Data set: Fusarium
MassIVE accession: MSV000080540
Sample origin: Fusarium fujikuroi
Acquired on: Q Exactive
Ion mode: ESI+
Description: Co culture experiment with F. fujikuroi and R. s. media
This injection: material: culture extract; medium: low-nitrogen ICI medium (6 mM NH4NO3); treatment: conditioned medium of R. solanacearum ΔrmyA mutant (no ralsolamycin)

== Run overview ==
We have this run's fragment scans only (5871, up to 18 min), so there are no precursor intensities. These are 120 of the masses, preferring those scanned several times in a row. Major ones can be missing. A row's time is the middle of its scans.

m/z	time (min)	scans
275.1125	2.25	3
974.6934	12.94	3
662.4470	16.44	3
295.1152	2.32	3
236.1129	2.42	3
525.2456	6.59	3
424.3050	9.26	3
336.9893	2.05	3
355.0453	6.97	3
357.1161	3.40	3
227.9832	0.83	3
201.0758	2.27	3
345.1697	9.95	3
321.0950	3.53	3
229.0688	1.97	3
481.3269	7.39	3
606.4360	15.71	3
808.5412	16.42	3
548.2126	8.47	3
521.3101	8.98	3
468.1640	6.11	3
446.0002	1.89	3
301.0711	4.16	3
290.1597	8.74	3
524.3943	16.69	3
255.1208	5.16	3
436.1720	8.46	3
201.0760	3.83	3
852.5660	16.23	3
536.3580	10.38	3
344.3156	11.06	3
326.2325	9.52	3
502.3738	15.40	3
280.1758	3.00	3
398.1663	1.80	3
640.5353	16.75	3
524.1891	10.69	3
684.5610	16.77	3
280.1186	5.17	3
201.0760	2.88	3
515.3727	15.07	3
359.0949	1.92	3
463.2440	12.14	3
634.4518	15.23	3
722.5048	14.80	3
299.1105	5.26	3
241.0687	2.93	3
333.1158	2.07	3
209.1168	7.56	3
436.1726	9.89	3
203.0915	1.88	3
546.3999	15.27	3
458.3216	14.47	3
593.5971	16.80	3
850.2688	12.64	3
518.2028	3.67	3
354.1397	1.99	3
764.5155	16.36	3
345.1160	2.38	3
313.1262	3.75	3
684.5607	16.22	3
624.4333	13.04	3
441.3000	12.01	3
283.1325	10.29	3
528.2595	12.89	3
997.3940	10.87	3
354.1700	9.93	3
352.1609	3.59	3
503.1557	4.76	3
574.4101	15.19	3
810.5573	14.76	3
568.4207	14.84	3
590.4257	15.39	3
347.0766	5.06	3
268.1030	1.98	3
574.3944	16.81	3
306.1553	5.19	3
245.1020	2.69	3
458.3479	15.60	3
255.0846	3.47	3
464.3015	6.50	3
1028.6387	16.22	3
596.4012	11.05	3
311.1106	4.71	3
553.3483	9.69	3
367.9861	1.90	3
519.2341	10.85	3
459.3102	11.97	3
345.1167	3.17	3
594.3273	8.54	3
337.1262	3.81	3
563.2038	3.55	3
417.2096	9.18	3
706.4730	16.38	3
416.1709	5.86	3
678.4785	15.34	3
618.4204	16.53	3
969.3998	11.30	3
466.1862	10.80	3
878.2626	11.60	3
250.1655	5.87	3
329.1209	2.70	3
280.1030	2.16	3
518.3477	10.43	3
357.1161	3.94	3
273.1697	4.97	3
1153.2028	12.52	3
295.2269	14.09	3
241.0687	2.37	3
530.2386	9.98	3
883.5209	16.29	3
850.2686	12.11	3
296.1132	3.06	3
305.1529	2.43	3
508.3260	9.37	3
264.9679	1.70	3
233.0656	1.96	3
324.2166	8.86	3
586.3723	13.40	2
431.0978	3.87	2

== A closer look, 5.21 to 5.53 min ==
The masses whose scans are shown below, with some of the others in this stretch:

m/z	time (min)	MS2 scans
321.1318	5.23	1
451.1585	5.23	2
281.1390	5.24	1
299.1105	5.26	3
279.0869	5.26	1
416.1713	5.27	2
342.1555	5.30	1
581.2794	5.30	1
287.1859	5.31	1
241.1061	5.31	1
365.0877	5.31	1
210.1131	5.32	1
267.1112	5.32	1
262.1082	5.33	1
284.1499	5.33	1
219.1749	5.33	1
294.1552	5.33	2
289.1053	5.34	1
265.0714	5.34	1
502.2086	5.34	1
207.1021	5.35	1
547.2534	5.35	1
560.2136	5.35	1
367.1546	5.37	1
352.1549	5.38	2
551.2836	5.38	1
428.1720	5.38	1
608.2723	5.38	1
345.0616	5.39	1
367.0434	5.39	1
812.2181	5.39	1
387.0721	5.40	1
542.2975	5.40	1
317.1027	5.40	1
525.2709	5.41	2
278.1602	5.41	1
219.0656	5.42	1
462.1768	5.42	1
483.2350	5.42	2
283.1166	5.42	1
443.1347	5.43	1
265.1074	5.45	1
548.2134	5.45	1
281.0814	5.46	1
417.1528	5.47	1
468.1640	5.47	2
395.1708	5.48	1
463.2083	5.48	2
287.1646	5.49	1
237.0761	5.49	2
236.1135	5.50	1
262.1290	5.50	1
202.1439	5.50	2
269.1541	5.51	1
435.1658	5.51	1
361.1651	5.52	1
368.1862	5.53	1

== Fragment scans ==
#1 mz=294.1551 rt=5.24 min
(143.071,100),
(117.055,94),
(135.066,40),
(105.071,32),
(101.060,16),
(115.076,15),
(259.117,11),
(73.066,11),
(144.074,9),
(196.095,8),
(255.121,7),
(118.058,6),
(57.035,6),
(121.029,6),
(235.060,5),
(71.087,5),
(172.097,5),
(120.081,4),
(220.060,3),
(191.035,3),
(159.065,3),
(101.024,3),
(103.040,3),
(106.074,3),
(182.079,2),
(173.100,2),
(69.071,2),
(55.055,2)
C12H24NO7+; most likely C12H20O7 as [M+NH4]+. No structure assigned.
Annotated peaks: 57.035: C3H5O+; 71.087: C5H11+; 73.066: C4H9O+; 101.060: C5H9O2+; 105.071: C8H9+; 115.076: C6H11O2+; 117.055: C5H9O3+; 121.029: C7H5O2+; 135.066: C5H11O4+; 143.071: C7H11O3+; 172.097: C8H14NO3+; 259.117: C12H19O6+

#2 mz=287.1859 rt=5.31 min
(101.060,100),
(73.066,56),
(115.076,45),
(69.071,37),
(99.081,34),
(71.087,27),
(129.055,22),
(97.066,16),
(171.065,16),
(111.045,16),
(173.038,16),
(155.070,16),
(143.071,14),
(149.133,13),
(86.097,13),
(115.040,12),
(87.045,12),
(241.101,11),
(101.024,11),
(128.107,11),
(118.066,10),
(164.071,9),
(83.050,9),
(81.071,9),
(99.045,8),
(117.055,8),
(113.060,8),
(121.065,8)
Small ions: 149.133 C11H17+, 143.071 C7H11O3+, 129.055 C6H9O3+, 128.107 C7H14NO+, 118.066 C8H8N+, 117.055 C5H9O3+, 115.076 C6H11O2+, 115.040 C5H7O3+, 113.060 C6H9O2+, 111.045 C6H7O2+, 101.060 C5H9O2+, 101.024 C4H5O3+, 99.081 C6H11O+, 99.045 C5H7O2+, 97.066 C6H9O+, 87.045 C4H7O2+, 86.097 C5H12N+, 83.050 C5H7O+, 81.071 C6H9+, 73.066 C4H9O+.

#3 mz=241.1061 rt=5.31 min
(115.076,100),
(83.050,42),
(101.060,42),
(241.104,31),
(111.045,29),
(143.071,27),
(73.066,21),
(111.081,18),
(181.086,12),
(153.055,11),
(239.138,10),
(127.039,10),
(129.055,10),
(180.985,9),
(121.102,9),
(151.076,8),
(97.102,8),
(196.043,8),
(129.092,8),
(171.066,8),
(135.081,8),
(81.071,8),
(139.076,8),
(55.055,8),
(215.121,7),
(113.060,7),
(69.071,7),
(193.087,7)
Tentative composition C12H17O5+. This ion alone may not settle the call.
Annotated peaks: 69.071: C5H9+; 73.066: C4H9O+; 81.071: C6H9+; 83.050: C5H7O+; 97.102: C7H13+; 101.060: C5H9O2+; 111.045: C6H7O2+; 111.081: C7H11O+; 113.060: C6H9O2+; 115.076: C6H11O2+; 121.102: C9H13+; 127.039: C6H7O3+; 129.055: C6H9O3+; 129.092: C7H13O2+; 135.081: C9H11O+; 139.076: C8H11O2+; 143.071: C7H11O3+; 151.076: C9H11O2+; 153.055: C8H9O3+; 171.066: C8H11O4+; 181.086: C10H13O3+; 193.087: C11H13O3+

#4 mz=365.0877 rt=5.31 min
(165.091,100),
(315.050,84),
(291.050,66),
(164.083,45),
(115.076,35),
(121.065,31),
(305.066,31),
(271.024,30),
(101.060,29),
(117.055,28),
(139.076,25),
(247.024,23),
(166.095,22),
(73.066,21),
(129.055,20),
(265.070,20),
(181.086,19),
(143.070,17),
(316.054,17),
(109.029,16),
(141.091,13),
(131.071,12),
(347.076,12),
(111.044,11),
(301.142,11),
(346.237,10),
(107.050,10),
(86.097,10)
Tentative formulas, best first: C17H17O9+, score 0.90. If right, neutral C17H16O9, [M+H]+. Under C17H17O9+: fragment formulas: 347.076 C17H15O8+, 315.050 C16H11O7+, 305.066 C15H13O7+, 291.050 C14H11O7+, 265.070 C13H13O6+, 247.024 C12H7O6+, 181.086 C10H13O3+, 165.091 C10H13O2+, 143.070 C7H11O3+, 139.076 C8H11O2+, 131.071 C6H11O3+, 129.055 C6H9O3+, 121.065 C8H9O+, 117.055 C5H9O3+, 115.076 C6H11O2+, 111.044 C6H7O2+, 109.029 C6H5O2+, 107.050 C7H7O+, 101.060 C5H9O2+, 73.066 C4H9O+.

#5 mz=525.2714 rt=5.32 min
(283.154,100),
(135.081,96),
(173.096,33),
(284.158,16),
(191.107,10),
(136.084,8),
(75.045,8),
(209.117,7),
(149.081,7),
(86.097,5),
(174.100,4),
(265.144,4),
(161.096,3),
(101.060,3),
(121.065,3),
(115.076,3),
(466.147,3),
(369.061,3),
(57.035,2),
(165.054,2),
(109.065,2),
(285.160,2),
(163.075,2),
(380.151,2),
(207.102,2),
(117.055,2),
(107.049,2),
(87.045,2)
The ion is C27H41O10+. Class: Benzene and substituted derivatives.
Annotated peaks: 75.045: C3H7O2+; 135.081: C9H11O+; 149.081: C6H13O4+; 173.096: C12H13O+; 191.107: C12H15O2+; 283.154: C15H23O5+

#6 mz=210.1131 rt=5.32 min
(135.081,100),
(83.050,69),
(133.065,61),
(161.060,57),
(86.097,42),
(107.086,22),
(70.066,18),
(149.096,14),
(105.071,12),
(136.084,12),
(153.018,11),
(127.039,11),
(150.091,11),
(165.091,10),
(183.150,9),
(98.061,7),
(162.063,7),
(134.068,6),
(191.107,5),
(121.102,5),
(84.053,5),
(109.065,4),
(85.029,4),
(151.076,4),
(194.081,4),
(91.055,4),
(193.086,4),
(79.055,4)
Tentative composition C11H16NO3+. The call may need more than this one scan.
Annotated peaks: 70.066: C4H8N+; 83.050: C5H7O+; 85.029: C4H5O2+; 86.097: C5H12N+; 91.055: C7H7+; 98.061: C5H8NO+; 105.071: C8H9+; 107.086: C8H11+; 109.065: C7H9O+; 121.102: C9H13+; 127.039: C6H7O3+; 133.065: C9H9O+; 135.081: C9H11O+; 149.096: C10H13O+; 150.091: C9H12NO+; 151.076: C9H11O2+; 161.060: C10H9O2+; 165.091: C10H13O2+

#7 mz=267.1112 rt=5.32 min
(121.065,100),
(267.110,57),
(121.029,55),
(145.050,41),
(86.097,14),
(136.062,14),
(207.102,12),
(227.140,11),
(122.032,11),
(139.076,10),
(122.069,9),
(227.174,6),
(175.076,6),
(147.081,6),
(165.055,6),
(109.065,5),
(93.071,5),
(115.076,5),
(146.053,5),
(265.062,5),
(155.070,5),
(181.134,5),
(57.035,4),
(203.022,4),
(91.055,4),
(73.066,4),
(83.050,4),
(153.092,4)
Tentative composition C14H16N2NaO2+. This ion alone may not settle the call.
Annotated peaks: 57.035: C3H5O+; 86.097: C5H12N+; 93.071: C7H9+; 109.065: C7H9O+; 115.076: C6H11O2+; 121.029: C7H5O2+; 121.065: C8H9O+; 139.076: C8H11O2+; 145.050: C7H8NNaO+•; 147.081: C10H11O+; 175.076: C11H11O2+; 207.102: C13H14NNa+•; 267.110: C14H16N2NaO2+ precursor

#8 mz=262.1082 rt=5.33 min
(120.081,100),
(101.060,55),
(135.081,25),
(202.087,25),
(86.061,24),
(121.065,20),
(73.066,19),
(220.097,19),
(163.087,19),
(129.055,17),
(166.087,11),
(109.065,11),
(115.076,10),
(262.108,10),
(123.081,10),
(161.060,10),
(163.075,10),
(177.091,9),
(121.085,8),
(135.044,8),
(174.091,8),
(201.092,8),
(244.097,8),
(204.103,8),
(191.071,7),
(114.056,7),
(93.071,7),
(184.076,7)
Tentative formulas, best first: C14H16NO4+, score 0.86. Under C14H16NO4+: fragment formulas: 244.097 C14H14NO3+, 220.097 C12H14NO3+, 204.103 C12H14NO2+, 202.087 C12H12NO2+, 201.092 C13H13O2+, 191.071 C11H11O3+, 184.076 C12H10NO+, 177.091 C11H13O2+, 174.091 C11H12NO+, 166.087 C9H12NO2+, 163.075 C10H11O2+, 161.060 C10H9O2+, 135.081 C9H11O+, 135.044 C8H7O2+, 129.055 C6H9O3+, 123.081 C8H11O+, 121.065 C8H9O+, 120.081 C8H10N+, 115.076 C6H11O2+, 114.056 C5H8NO2+, 109.065 C7H9O+, 101.060 C5H9O2+, 93.071 C7H9+, 86.061 C4H8NO+, 73.066 C4H9O+.

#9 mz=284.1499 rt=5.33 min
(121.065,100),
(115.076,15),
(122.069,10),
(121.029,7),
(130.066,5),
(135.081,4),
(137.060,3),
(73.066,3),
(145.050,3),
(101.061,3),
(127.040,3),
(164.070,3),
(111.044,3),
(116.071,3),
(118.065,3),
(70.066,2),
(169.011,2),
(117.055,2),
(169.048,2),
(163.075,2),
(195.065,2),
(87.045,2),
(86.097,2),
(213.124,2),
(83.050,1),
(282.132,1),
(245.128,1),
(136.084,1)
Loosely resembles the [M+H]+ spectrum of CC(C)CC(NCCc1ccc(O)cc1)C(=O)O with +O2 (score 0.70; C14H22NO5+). Tentative formulas, best first: C14H22NO5+, score 0.82. If right, neutral C14H21NO5, [M+H]+. Under C14H22NO5+: fragment formulas: 130.066 C9H8N+, 121.065 C8H9O+, 121.029 C7H5O2+, 115.076 C6H11O2+.

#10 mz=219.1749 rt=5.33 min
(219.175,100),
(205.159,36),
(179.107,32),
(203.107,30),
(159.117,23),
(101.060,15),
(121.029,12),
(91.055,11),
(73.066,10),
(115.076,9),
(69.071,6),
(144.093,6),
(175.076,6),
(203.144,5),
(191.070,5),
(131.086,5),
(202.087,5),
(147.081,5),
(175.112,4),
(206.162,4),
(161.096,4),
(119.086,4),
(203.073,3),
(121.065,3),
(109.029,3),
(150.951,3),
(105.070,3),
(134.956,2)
Tentative composition C15H23O+.
Annotated peaks: 69.071: C5H9+; 73.066: C4H9O+; 91.055: C7H7+; 105.070: C8H9+; 119.086: C9H11+; 121.065: C8H9O+; 131.086: C10H11+; 144.093: C11H12+•; 147.081: C10H11O+; 159.117: C12H15+; 161.096: C11H13O+; 175.112: C12H15O+; 203.144: C14H19O+; 205.159: C14H21O+; 219.175: C15H23O+ precursor

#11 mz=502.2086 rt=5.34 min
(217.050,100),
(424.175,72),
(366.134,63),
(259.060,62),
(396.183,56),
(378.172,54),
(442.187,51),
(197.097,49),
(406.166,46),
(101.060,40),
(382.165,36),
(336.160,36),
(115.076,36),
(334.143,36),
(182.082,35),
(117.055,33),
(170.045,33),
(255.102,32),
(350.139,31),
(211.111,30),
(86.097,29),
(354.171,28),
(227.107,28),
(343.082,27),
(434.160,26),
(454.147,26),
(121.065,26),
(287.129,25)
Tentative formulas, best first: C26H32NO9+, score 0.27. Small ions: 121.065 C8H9O+, 117.055 C5H9O3+, 101.060 C5H9O2+, 86.097 C5H12N+. Commonly read as 86.097 (leucine or isoleucine immonium), though other structures fit.

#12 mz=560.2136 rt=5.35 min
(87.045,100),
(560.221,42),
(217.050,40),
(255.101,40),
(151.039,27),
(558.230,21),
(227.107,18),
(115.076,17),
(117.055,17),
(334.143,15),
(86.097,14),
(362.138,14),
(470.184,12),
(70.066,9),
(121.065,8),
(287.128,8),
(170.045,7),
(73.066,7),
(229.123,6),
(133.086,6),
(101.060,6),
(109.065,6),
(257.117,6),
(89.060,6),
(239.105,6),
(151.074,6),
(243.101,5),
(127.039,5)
Small ions: 133.086 C6H13O3+, 117.055 C5H9O3+, 115.076 C6H11O2+, 109.065 C7H9O+, 101.060 C5H9O2+, 89.060 C4H9O2+, 87.045 C4H7O2+, 86.097 C5H12N+, 73.066 C4H9O+, 70.066 C4H8N+.

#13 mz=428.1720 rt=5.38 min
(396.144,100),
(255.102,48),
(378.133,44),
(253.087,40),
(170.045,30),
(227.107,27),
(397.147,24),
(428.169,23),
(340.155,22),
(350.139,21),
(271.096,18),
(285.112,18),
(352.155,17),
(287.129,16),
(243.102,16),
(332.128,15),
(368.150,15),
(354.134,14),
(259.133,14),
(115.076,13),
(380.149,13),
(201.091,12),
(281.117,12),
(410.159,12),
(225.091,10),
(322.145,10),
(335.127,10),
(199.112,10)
Reads as metal adduct ion.

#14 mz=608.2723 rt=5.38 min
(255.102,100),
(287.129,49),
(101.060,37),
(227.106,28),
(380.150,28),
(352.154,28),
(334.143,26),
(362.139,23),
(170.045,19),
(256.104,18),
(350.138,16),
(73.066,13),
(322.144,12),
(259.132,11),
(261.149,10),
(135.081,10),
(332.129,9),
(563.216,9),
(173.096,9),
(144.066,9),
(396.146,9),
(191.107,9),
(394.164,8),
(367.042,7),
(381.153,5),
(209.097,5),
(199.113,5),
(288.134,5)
Small ions: 144.066 C6H10NO3+, 135.081 C9H11O+, 101.060 C5H9O2+, 73.066 C4H9O+.

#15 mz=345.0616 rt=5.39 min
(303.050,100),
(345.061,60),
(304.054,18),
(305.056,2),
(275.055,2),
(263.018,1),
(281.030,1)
Tentative formulas, best first: C17H13O8+, score 0.11.

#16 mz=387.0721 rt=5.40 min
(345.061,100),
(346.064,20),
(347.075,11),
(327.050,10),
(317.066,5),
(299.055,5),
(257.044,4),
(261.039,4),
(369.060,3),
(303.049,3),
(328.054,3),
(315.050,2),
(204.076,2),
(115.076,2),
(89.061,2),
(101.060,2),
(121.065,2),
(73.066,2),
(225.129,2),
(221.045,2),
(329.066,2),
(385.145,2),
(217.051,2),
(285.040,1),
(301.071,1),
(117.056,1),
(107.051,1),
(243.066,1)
Tentative composition C19H15O9+.
Annotated peaks: 299.055: C16H11O6+; 317.066: C16H13O7+; 327.050: C17H11O7+; 345.061: C17H13O8+

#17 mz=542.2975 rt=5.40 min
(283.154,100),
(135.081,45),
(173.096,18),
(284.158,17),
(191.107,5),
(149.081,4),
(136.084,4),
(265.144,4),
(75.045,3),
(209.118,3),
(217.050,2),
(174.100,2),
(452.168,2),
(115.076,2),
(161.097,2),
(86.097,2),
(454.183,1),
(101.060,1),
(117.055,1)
Tentative formulas, best first: C27H44NO10+, score 0.17. Small ions: 135.081 C9H11O+.

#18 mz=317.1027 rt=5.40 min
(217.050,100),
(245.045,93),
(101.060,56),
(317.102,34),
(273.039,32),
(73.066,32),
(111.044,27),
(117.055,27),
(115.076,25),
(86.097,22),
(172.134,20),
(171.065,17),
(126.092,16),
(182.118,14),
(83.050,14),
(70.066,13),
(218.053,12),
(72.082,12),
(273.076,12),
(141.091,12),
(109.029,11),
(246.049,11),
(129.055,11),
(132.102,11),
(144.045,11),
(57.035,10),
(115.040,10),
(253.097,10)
Small ions: 129.055 C6H9O3+, 126.092 C7H12NO+, 117.055 C5H9O3+, 115.076 C6H11O2+, 115.040 C5H7O3+, 111.044 C6H7O2+, 109.029 C6H5O2+, 101.060 C5H9O2+, 86.097 C5H12N+, 83.050 C5H7O+, 73.066 C4H9O+, 70.066 C4H8N+. Commonly read as 86.097 (leucine or isoleucine immonium), though other structures fit.

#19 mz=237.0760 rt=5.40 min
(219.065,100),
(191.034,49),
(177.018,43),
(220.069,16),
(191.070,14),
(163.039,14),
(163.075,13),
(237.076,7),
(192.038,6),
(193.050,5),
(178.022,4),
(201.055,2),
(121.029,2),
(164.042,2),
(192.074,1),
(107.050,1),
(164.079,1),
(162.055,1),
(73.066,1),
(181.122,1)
Tentatively Orthosporin, CC(O)Cc1cc2cc(O)cc(O)c2c(=O)o1 (C12H12O5, [M+H]+). Class: Isocoumarins and derivatives.
Annotated peaks: 163.039: C9H7O3+; 163.075: C10H11O2+; 177.018: C9H5O4+; 191.034: C10H7O4+; 191.070: C11H11O3+; 193.050: C10H9O4+; 219.065: C12H11O4+; 237.076: C12H13O5+ precursor
Possible structures for C12H12O5 [M+H]+ (probability): 0.67 Orthosporin, CC(O)Cc1cc2cc(O)cc(O)c2c(=O)o1; 0.33 not listed

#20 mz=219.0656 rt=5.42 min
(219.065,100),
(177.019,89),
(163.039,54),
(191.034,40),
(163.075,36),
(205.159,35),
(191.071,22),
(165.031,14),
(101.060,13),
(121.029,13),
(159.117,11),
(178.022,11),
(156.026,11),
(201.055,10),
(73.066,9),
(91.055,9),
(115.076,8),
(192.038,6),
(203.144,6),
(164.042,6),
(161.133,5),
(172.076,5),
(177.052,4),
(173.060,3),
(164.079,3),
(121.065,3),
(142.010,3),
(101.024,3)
Appears at about the same time as scan 19, and the two masses fit one molecule, C12H12O5, as [M+H]+ there and [M+H-H2O]+ here. The ion is then C12H11O4+.
Annotated peaks: 91.055: C7H7+; 121.029: C7H5O2+; 163.039: C9H7O3+; 163.075: C10H11O2+; 177.019: C9H5O4+; 191.034: C10H7O4+; 191.071: C11H11O3+; 201.055: C12H9O3+; 219.065: C12H11O4+ precursor

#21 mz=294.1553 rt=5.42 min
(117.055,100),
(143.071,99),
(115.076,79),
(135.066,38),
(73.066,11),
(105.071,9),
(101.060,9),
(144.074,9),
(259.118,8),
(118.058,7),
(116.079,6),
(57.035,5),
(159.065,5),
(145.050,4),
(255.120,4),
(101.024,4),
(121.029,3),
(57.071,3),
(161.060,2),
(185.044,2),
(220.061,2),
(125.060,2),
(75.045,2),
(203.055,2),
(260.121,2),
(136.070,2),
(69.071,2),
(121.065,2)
C12H24NO7+; most likely C12H20O7 as [M+NH4]+. No structure assigned.
Annotated peaks: 57.035: C3H5O+; 73.066: C4H9O+; 101.060: C5H9O2+; 105.071: C8H9+; 115.076: C6H11O2+; 117.055: C5H9O3+; 135.066: C5H11O4+; 143.071: C7H11O3+; 145.050: C6H9O4+; 159.065: C7H11O4+; 259.118: C12H19O6+

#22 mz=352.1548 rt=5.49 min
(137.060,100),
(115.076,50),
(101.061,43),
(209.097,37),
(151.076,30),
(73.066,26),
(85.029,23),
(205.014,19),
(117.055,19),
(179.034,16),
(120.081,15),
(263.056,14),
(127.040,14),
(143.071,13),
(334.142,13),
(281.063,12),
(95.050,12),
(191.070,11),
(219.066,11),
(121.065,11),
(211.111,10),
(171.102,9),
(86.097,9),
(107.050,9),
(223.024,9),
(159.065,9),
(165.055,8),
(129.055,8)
Level 4: C21H22NO4+.
Annotated peaks: 73.066: C4H9O+; 85.029: C4H5O2+; 86.097: C5H12N+; 95.050: C6H7O+; 101.061: C5H9O2+; 107.050: C7H7O+; 115.076: C6H11O2+; 117.055: C5H9O3+; 120.081: C8H10N+; 121.065: C8H9O+; 127.040: C6H7O3+; 129.055: C6H9O3+; 137.060: C8H9O2+; 143.071: C7H11O3+; 151.076: C9H11O2+; 159.065: C7H11O4+; 165.055: C9H9O3+; 171.102: C9H15O3+; 179.034: C9H7O4+; 191.070: C11H11O3+; 209.097: C15H13O+; 219.066: C12H11O4+

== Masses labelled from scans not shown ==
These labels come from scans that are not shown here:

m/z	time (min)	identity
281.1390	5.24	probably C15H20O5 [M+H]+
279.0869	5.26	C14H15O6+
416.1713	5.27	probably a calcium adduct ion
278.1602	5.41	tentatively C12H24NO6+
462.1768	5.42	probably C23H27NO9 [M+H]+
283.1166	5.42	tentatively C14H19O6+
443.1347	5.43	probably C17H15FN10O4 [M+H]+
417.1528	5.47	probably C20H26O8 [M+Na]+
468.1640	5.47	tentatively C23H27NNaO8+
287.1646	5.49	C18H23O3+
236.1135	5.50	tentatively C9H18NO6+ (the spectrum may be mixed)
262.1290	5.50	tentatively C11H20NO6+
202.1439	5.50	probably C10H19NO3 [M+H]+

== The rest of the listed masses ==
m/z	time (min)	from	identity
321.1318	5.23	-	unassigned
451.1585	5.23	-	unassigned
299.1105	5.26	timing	probably [M+Na]+ of the molecule that gives 294.1552 (C12H20O7)
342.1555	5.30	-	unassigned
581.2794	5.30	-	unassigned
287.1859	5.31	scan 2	unassigned
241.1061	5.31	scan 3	tentatively C12H17O5+
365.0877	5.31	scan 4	unassigned
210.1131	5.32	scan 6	tentatively C11H16NO3+
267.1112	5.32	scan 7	tentatively C14H16N2NaO2+
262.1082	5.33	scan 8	unassigned
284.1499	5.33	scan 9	unassigned
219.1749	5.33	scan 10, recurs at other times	tentatively C15H23O+ (perhaps background, or a peak's tail)
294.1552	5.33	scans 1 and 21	probably C12H20O7 [M+NH4]+
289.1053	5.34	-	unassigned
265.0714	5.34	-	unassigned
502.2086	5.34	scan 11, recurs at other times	unassigned (perhaps background, or a peak's tail)
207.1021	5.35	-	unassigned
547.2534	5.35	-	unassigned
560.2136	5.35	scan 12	unassigned
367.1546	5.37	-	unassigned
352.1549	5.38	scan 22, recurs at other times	C21H22NO4+ (perhaps background, or a peak's tail)
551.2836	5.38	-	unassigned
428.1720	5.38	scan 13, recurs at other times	probably a metal adduct ion (perhaps background, or a peak's tail)
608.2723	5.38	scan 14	unassigned
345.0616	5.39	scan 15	unassigned
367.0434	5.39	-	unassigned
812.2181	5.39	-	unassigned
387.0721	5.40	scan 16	tentatively C19H15O9+
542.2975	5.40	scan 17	unassigned
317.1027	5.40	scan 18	unassigned
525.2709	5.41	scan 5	C27H41O10+
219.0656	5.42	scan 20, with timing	probably [M+H-H2O]+ of the molecule that gives 237.0761 (tentatively Orthosporin)
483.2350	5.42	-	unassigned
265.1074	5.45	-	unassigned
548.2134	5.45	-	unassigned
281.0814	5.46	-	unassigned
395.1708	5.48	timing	probably [M+H]+ of the molecule that gives 417.1528 (C20H26O8)
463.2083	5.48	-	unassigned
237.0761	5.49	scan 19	tentatively Orthosporin, C12H12O5 [M+H]+
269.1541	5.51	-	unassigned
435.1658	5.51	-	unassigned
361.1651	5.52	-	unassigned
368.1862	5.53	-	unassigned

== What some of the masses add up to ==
- At 5.33 min, 2 masses probably come from one molecule, C12H20O7: 294.1552 [M+NH4]+ and 299.1105 [M+Na]+.
- At 5.47 min, 2 masses probably come from one molecule, C20H26O8: 417.1528 [M+Na]+ and 395.1708 [M+H]+.
- At 5.49 min, 2 masses probably come from one molecule, tentatively Orthosporin (C12H12O5): 237.0761 [M+H]+ and 219.0656 [M+H-H2O]+.